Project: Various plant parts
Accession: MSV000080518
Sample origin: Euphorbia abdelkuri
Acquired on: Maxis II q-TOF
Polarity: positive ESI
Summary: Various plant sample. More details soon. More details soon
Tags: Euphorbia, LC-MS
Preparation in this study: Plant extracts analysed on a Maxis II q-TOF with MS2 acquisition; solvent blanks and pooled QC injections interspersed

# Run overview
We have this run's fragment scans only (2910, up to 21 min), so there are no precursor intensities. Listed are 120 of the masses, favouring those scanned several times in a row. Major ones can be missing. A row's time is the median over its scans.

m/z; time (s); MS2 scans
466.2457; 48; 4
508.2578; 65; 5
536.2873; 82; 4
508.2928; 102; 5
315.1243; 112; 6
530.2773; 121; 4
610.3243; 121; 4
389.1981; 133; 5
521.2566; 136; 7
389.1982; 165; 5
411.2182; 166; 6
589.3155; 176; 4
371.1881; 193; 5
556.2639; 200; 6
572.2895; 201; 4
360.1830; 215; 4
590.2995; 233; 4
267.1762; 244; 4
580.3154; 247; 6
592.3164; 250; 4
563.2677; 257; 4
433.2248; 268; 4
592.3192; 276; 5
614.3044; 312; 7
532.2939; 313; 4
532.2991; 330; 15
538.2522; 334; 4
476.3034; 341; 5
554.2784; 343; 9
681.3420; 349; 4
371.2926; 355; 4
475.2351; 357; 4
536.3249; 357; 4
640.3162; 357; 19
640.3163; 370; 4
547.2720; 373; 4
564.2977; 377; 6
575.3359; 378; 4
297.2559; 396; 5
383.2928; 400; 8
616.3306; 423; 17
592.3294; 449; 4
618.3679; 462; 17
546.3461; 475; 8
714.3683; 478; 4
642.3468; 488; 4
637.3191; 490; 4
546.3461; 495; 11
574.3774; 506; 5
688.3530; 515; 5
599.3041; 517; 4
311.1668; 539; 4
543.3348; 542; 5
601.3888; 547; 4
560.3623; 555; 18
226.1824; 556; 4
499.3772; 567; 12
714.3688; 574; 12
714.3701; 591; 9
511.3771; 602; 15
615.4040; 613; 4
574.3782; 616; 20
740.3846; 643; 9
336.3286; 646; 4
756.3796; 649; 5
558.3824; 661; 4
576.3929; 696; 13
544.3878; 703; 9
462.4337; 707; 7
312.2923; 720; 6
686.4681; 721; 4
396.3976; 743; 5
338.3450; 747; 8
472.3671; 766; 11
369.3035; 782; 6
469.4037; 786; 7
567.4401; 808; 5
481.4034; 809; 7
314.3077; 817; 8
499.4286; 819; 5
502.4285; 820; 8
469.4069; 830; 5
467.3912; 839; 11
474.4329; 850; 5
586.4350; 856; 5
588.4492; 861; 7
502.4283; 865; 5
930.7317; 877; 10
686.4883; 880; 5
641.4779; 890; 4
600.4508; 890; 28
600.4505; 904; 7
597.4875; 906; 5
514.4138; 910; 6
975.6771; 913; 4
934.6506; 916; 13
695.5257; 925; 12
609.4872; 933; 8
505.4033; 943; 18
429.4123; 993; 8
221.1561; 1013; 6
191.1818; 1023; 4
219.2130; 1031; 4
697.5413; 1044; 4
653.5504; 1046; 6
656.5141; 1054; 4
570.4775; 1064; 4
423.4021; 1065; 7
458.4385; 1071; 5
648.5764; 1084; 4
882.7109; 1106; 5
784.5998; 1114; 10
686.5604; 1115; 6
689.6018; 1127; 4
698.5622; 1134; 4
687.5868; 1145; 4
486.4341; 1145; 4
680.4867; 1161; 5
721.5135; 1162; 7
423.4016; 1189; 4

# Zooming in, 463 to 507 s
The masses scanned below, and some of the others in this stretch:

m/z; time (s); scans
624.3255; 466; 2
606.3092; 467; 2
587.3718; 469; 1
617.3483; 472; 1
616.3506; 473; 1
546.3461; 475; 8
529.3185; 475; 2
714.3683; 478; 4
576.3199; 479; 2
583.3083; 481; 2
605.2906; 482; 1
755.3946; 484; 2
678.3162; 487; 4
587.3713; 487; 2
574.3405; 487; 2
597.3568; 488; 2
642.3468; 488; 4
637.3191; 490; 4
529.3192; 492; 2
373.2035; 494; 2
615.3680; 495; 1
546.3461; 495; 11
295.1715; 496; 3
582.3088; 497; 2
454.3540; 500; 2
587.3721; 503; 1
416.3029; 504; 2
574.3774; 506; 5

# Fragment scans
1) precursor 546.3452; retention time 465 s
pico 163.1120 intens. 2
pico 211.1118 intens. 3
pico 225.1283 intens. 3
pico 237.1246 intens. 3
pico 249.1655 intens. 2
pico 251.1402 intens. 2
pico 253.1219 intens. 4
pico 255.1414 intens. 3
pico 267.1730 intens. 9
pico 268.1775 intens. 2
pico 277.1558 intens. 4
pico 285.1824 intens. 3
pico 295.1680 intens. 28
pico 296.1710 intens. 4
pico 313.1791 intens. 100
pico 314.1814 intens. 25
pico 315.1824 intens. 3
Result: C31H48NO7+; most likely C31H44O7 as [M+NH4]+. No structure assigned. Likely class: Prenol lipids.
Peaks: 267.1730 = C19H23O+ | 277.1558 = C20H21O+ | 313.1791 = C20H25O3+

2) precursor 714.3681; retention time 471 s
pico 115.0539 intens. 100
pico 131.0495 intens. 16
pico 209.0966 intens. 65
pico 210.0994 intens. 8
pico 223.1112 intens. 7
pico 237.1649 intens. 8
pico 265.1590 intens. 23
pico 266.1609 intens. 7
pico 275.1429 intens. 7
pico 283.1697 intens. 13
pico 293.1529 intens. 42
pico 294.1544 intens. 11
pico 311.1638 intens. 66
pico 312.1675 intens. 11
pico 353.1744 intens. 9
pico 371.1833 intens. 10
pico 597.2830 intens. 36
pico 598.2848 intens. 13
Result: C42H52NO9+; most likely C42H48O9 as [M+NH4]+. No structure assigned.
Peaks: 115.0539 = C9H7+ | 131.0495 = C9H7O+ | 209.0966 = C15H13O+ | 223.1112 = C16H15O+ | 237.1649 = C18H21+ | 265.1590 = C19H21O+ | 275.1429 = C20H19O+ | 283.1697 = C19H23O2+ | 293.1529 = C20H21O2+ | 311.1638 = C20H23O3+ | 353.1744 = C22H25O4+ | 371.1833 = C22H27O5+ | 597.2830 = C37H41O7+

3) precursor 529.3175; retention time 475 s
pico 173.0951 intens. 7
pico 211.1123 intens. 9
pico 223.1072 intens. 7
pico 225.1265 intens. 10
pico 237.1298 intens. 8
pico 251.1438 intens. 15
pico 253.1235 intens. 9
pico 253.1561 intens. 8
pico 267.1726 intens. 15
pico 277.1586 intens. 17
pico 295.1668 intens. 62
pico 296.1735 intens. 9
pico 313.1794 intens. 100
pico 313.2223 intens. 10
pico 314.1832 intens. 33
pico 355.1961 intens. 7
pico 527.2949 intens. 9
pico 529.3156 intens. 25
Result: Elutes with scan 1, and together they fit one molecule, C31H44O7, as [M+NH4]+ there and [M+H]+ here. So this ion is probably C31H45O7+.
Peaks: 173.0951 = C12H13O+ | 211.1123 = C15H15O+ | 225.1265 = C16H17O+ | 251.1438 = C18H19O+ | 253.1235 = C17H17O2+ | 253.1561 = C18H21O+ | 267.1726 = C19H23O+ | 277.1586 = C20H21O+ | 313.1794 = C20H25O3+ | 529.3156 = C31H45O7+ precursor

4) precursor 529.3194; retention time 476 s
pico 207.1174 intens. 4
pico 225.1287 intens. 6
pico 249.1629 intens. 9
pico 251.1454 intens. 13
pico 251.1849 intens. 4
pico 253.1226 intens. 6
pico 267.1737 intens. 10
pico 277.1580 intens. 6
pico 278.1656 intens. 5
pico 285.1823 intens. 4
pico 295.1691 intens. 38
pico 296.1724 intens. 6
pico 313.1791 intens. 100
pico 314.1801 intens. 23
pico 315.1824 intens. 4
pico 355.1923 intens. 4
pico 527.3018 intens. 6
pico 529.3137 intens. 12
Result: Elutes with scan 1, and the two masses fit one molecule, C31H44O7, as [M+NH4]+ there and [M+H]+ here. The ion is then C31H45O7+.
Peaks: 207.1174 = C16H15+ | 225.1287 = C16H17O+ | 249.1629 = C19H21+ | 253.1226 = C17H17O2+ | 267.1737 = C19H23O+ | 277.1580 = C20H21O+ | 285.1823 = C19H25O2+ | 313.1791 = C20H25O3+ | 529.3137 = C31H45O7+ precursor

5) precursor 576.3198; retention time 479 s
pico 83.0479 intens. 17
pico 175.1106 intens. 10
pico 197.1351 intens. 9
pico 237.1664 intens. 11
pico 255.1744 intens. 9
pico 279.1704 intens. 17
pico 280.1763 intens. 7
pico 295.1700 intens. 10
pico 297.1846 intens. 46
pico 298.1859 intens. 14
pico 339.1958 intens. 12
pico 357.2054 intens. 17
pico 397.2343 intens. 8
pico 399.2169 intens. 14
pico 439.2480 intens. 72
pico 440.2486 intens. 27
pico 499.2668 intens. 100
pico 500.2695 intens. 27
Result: Best ion formula, uncertain: C31H46NO9+. This scan alone may not settle the call.
Peaks: 83.0479 = C5H7O+ | 175.1106 = C12H15O+ | 237.1664 = C11H25O5+ | 255.1744 = C18H23O+ | 279.1704 = C20H23O+ | 297.1846 = C20H25O2+ | 339.1958 = C22H27O3+ | 357.2054 = C22H29O4+ | 397.2343 = C25H33O4+ | 399.2169 = C24H31O5+ | 439.2480 = C27H35O5+ | 499.2668 = C29H39O7+ (C2H7NO2 lost)

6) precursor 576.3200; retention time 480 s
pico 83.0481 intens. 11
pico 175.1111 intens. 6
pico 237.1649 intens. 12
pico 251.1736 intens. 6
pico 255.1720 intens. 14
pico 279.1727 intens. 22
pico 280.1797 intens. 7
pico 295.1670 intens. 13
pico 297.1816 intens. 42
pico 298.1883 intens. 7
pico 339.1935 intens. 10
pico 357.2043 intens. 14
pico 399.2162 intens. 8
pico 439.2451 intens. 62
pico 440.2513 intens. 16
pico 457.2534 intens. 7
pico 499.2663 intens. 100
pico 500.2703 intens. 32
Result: Best ion formula, uncertain: C31H46NO9+. This scan alone may not settle the call.
Peaks: 83.0481 = C5H7O+ | 175.1111 = C12H15O+ | 237.1649 = C18H21+ | 255.1720 = C18H23O+ | 279.1727 = C20H23O+ | 297.1816 = C20H25O2+ | 298.1883 = C12H28NO7+ | 339.1935 = C22H27O3+ | 357.2043 = C22H29O4+ | 399.2162 = C24H31O5+ | 439.2451 = C27H35O5+ | 457.2534 = C27H37O6+ | 499.2663 = C29H39O7+ (C2H7NO2 lost)

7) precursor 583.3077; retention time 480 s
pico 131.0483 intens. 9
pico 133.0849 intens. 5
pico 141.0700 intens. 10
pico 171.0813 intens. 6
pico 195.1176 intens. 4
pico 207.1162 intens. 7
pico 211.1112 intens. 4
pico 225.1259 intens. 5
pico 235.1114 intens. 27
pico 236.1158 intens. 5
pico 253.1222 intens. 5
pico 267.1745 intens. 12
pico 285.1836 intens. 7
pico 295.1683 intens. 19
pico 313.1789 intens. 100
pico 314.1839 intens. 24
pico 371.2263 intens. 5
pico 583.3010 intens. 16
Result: Candidate ion formulas, none certain: C30H47O11+, score 0.11.

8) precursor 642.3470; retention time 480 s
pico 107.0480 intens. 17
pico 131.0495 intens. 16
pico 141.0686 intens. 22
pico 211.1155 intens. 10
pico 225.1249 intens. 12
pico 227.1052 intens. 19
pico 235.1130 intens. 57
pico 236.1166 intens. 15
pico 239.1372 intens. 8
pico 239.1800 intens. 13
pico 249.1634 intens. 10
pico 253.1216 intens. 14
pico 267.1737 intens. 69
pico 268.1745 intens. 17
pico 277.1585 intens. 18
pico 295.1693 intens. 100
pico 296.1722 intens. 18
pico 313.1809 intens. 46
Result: C39H48NO7+; most likely C39H44O7 as [M+NH4]+. No structure assigned.
Peaks: 107.0480 = C7H7O+ | 131.0495 = C9H7O+ | 141.0686 = C11H9+ | 211.1155 = C8H19O6+ | 225.1249 = C16H17O+ | 227.1052 = C15H15O2+ | 235.1130 = C17H15O+ | 239.1800 = C18H23+ | 249.1634 = C19H21+ | 253.1216 = C17H17O2+ | 267.1737 = C19H23O+ | 277.1585 = C20H21O+ | 313.1809 = C20H25O3+

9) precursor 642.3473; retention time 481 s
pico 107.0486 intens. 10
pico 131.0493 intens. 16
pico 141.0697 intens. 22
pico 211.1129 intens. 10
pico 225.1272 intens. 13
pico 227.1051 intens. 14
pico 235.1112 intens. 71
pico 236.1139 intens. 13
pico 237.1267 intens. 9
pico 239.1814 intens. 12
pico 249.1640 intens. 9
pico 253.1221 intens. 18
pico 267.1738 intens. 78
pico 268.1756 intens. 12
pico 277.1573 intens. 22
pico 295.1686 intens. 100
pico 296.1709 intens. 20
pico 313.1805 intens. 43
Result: C39H48NO7+; most likely C39H44O7 as [M+NH4]+. No structure assigned.
Peaks: 107.0486 = C7H7O+ | 131.0493 = C9H7O+ | 141.0697 = C11H9+ | 211.1129 = C15H15O+ | 225.1272 = C16H17O+ | 227.1051 = C15H15O2+ | 235.1112 = C17H15O+ | 237.1267 = C17H17O+ | 239.1814 = C18H23+ | 249.1640 = C19H21+ | 253.1221 = C17H17O2+ | 267.1738 = C19H23O+ | 277.1573 = C20H21O+ | 313.1805 = C20H25O3+

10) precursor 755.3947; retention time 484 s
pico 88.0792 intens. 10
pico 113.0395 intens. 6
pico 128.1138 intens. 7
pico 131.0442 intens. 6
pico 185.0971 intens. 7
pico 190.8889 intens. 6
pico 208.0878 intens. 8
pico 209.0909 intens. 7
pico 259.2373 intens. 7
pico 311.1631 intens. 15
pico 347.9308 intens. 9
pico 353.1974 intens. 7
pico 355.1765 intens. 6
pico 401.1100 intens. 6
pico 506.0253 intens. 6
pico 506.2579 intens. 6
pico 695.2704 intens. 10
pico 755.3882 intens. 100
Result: Best ion formula, uncertain: C44H55N2O9+. This ion alone may not settle the call.
Peaks: 113.0395 = C9H5+ | 131.0442 = C4H7N2O3+ | 185.0971 = C13H13O+ | 209.0909 = C10H13N2O3+ | 259.2373 = C14H31N2O2+ | 506.2579 = C30H36NO6+ | 755.3882 = C44H55N2O9+ precursor

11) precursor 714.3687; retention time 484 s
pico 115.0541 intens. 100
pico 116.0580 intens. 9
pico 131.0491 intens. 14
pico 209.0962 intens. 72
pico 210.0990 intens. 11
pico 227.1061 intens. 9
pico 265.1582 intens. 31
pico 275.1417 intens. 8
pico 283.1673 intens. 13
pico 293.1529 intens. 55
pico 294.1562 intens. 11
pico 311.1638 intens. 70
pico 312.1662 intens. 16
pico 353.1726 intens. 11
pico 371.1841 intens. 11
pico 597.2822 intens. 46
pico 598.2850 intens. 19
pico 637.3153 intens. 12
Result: C42H52NO9+; most likely C42H48O9 as [M+NH4]+. No structure assigned.
Peaks: 115.0541 = C9H7+ | 131.0491 = C9H7O+ | 209.0962 = C15H13O+ | 227.1061 = C15H15O2+ | 265.1582 = C19H21O+ | 275.1417 = C20H19O+ | 283.1673 = C19H23O2+ | 293.1529 = C20H21O2+ | 311.1638 = C20H23O3+ | 353.1726 = C22H25O4+ | 371.1841 = C22H27O5+ | 597.2822 = C37H41O7+ | 637.3153 = C40H45O7+ (C2H7NO2 lost)

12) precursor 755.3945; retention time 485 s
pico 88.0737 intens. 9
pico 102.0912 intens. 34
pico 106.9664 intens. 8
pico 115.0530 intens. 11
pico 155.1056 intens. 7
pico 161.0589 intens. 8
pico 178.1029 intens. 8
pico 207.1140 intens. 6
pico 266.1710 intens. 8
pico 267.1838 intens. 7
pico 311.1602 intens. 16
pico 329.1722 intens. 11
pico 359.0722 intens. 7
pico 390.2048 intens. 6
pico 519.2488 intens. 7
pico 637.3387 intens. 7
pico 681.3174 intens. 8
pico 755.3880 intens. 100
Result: Small ions: 88.0737 C4H10NO+.

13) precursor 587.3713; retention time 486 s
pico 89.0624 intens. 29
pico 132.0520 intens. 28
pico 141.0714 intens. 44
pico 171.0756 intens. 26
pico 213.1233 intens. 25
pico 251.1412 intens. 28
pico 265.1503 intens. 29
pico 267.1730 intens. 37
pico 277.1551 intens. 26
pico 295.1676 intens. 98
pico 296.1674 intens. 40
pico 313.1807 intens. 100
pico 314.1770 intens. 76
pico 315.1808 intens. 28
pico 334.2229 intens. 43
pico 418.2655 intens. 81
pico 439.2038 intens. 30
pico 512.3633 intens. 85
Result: Best ion formula, uncertain: C33H51N2O7+. This ion alone may not settle the call.
Peaks: 141.0714 = C11H9+ | 171.0756 = C7H11N2O3+ | 213.1233 = C10H17N2O3+ | 296.1674 = C12H26NO7+ | 313.1807 = C20H25O3+ | 334.2229 = C16H32NO6+

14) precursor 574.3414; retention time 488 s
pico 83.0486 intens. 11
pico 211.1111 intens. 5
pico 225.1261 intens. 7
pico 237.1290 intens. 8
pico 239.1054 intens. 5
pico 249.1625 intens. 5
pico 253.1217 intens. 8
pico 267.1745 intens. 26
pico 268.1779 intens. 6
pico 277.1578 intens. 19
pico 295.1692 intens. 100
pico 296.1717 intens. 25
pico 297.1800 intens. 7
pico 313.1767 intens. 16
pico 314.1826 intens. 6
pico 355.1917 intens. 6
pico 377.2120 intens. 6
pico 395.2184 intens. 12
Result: Candidate ion formulas, none certain: C32H48NO8+, score 0.08.

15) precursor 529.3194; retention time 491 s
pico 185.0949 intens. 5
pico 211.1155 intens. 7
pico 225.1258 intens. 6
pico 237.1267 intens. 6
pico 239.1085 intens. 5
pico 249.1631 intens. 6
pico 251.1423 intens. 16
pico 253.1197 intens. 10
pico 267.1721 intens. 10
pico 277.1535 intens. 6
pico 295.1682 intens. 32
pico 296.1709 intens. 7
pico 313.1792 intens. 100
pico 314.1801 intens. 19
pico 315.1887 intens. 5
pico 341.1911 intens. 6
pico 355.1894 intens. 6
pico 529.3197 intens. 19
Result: Best ion formula, uncertain: C31H45O7+. This ion alone may not settle the call.
Peaks: 185.0949 = C13H13O+ | 211.1155 = C8H19O6+ | 225.1258 = C16H17O+ | 237.1267 = C17H17O+ | 239.1085 = C16H15O2+ | 249.1631 = C19H21+ | 251.1423 = C18H19O+ | 253.1197 = C17H17O2+ | 267.1721 = C19H23O+ | 313.1792 = C20H25O3+ | 341.1911 = C18H29O6+ | 355.1894 = C22H27O4+ | 529.3197 = C31H45O7+ precursor

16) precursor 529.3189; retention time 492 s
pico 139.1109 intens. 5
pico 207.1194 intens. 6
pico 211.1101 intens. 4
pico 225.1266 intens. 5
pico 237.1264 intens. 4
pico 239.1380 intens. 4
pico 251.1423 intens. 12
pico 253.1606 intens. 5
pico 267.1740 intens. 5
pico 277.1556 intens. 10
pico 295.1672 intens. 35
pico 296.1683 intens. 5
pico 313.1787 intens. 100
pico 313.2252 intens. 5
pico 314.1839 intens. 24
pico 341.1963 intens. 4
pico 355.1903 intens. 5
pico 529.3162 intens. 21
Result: Best ion formula, uncertain: C31H45O7+. This ion alone may not settle the call.
Peaks: 139.1109 = C9H15O+ | 211.1101 = C15H15O+ | 225.1266 = C16H17O+ | 251.1423 = C18H19O+ | 253.1606 = C18H21O+ | 267.1740 = C19H23O+ | 277.1556 = C20H21O+ | 313.1787 = C20H25O3+ | 341.1963 = C18H29O6+ | 355.1903 = C22H27O4+ | 529.3162 = C31H45O7+ precursor

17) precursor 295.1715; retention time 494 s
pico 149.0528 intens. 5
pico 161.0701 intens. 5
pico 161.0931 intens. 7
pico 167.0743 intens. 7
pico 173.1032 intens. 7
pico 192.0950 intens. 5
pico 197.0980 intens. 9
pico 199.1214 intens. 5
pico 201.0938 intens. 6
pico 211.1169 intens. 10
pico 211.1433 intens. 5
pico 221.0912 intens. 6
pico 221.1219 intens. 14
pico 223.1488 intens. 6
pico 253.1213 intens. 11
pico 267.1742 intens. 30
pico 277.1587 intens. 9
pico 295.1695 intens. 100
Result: Best ion formula, uncertain: C20H23O2+. This scan alone may not settle the call.

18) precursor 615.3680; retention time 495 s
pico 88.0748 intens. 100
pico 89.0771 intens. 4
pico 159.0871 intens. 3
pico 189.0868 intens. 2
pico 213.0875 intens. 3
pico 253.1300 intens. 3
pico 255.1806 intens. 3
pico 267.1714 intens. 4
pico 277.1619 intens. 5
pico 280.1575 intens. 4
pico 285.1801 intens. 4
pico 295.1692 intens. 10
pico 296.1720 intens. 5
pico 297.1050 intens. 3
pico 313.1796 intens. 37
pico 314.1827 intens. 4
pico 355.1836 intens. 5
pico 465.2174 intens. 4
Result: Small ions: 88.0748 C4H10NO+.

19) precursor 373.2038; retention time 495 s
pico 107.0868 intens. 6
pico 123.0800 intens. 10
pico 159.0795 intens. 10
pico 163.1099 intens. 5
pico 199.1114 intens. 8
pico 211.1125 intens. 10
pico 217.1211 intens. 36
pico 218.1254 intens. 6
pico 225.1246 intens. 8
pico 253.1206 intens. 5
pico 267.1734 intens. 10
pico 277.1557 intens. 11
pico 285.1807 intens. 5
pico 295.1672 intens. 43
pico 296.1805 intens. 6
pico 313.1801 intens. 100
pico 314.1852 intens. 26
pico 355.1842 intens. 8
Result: C22H29O5+; most likely C22H28O5 as [M+H]+. No structure assigned.
Peaks: 107.0868 = C8H11+ | 123.0800 = C8H11O+ | 159.0795 = C11H11O+ | 163.1099 = C11H15O+ | 199.1114 = C14H15O+ | 211.1125 = C15H15O+ | 217.1211 = C14H17O2+ | 225.1246 = C16H17O+ | 253.1206 = C17H17O2+ | 267.1734 = C19H23O+ | 277.1557 = C20H21O+ | 313.1801 = C20H25O3+ (C2H4O2 lost)

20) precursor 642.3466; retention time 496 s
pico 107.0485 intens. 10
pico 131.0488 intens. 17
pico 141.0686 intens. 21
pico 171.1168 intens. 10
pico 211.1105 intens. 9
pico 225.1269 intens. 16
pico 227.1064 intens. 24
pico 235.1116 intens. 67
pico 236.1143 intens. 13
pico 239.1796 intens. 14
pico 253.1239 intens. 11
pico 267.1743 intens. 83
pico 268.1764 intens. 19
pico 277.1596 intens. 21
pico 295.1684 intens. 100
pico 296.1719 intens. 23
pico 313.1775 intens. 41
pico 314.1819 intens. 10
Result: C39H48NO7+; most likely C39H44O7 as [M+NH4]+. No structure assigned.
Peaks: 107.0485 = C7H7O+ | 131.0488 = C9H7O+ | 141.0686 = C11H9+ | 171.1168 = C13H15+ | 211.1105 = C15H15O+ | 225.1269 = C16H17O+ | 227.1064 = C15H15O2+ | 235.1116 = C17H15O+ | 239.1796 = C18H23+ | 253.1239 = C17H17O2+ | 267.1743 = C19H23O+ | 277.1596 = C20H21O+ | 313.1775 = C20H25O3+

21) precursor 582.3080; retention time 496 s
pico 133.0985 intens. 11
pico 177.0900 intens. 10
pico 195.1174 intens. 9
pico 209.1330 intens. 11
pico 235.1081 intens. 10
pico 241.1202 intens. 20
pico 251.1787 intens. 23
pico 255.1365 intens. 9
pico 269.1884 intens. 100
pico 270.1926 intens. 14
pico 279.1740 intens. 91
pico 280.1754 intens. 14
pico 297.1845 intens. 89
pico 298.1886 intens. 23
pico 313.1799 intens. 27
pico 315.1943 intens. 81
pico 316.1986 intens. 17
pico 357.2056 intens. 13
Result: C33H44NO8+; most likely C33H40O8 as [M+NH4]+. No structure assigned. Likely class: Prenol lipids.
Peaks: 177.0900 = C11H13O2+ | 195.1174 = C15H15+ | 209.1330 = C16H17+ | 241.1202 = C16H17O2+ | 251.1787 = C19H23+ | 255.1365 = C17H19O2+ | 269.1884 = C19H25O+ | 279.1740 = C20H23O+ | 297.1845 = C20H25O2+ | 313.1799 = C20H25O3+ | 315.1943 = C20H27O3+ | 357.2056 = C22H29O4+

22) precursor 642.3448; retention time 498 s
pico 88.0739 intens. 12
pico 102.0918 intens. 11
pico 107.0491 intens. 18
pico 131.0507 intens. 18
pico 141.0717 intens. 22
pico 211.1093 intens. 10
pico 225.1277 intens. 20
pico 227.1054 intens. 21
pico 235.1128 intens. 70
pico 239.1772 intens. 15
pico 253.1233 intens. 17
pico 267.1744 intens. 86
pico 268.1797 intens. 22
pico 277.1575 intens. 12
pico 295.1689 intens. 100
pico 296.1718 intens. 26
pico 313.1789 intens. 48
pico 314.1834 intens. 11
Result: C39H48NO7+; most likely C39H44O7 as [M+NH4]+. No structure assigned.
Peaks: 107.0491 = C7H7O+ | 131.0507 = C9H7O+ | 211.1093 = C15H15O+ | 225.1277 = C16H17O+ | 227.1054 = C15H15O2+ | 235.1128 = C17H15O+ | 239.1772 = C18H23+ | 253.1233 = C17H17O2+ | 267.1744 = C19H23O+ | 277.1575 = C20H21O+ | 313.1789 = C20H25O3+

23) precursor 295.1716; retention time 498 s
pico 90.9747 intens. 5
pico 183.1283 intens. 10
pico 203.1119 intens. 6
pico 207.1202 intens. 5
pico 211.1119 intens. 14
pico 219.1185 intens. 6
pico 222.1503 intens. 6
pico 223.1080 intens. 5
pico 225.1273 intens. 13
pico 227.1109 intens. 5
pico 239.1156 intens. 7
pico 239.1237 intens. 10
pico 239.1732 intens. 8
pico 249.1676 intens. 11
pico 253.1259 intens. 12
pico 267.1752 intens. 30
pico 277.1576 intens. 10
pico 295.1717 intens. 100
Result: Best ion formula, uncertain: C20H23O2+.

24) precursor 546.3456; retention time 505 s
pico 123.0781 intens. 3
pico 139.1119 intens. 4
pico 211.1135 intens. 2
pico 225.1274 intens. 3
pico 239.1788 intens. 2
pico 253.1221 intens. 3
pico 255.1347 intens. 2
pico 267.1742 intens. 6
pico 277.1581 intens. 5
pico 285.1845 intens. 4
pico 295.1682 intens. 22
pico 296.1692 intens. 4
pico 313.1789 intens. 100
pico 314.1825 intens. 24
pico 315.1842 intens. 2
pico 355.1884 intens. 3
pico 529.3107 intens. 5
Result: C31H48NO7+; most likely C31H44O7 as [M+NH4]+. No structure assigned. Likely class: Prenol lipids.
Peaks: 267.1742 = C19H23O+ | 277.1581 = C20H21O+ | 313.1789 = C20H25O3+ | 529.3107 = C31H45O7+ (NH3 lost)

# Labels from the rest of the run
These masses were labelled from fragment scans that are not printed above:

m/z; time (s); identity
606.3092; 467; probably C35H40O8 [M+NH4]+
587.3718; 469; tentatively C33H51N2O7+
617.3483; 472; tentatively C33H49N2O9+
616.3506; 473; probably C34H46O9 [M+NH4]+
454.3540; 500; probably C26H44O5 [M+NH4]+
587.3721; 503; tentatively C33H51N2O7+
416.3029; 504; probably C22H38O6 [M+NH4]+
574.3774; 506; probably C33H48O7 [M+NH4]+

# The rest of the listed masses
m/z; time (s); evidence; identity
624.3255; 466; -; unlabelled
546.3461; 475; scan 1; probably C31H44O7 [M+NH4]+
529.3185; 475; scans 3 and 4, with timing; probably [M+H]+ of the molecule that gives 546.3461 (C31H44O7)
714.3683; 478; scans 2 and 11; probably C42H48O9 [M+NH4]+
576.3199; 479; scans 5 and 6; tentatively C31H46NO9+
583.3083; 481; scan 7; unlabelled
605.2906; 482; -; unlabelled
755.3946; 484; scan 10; tentatively C44H55N2O9+
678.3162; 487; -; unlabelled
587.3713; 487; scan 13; tentatively C33H51N2O7+
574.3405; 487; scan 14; unlabelled
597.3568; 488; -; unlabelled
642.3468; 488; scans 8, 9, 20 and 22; probably C39H44O7 [M+NH4]+
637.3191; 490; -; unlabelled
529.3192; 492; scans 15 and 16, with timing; probably [M+H]+ of the molecule that gives 546.3461 (C31H44O7)
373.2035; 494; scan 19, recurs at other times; probably C22H28O5 [M+H]+ (perhaps background, or a peak's tail)
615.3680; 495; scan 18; unlabelled
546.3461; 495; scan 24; probably C31H44O7 [M+NH4]+
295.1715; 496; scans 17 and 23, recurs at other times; tentatively C20H23O2+ (perhaps background, or a peak's tail)
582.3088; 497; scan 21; probably C33H40O8 [M+NH4]+

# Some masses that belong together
- At 475 s, 2 masses probably come from one molecule, C31H44O7: 546.3461 [M+NH4]+ and 529.3185 [M+H]+.
- At 495 s, 2 masses probably come from one molecule, C31H44O7: 546.3461 [M+NH4]+ and 529.3192 [M+H]+.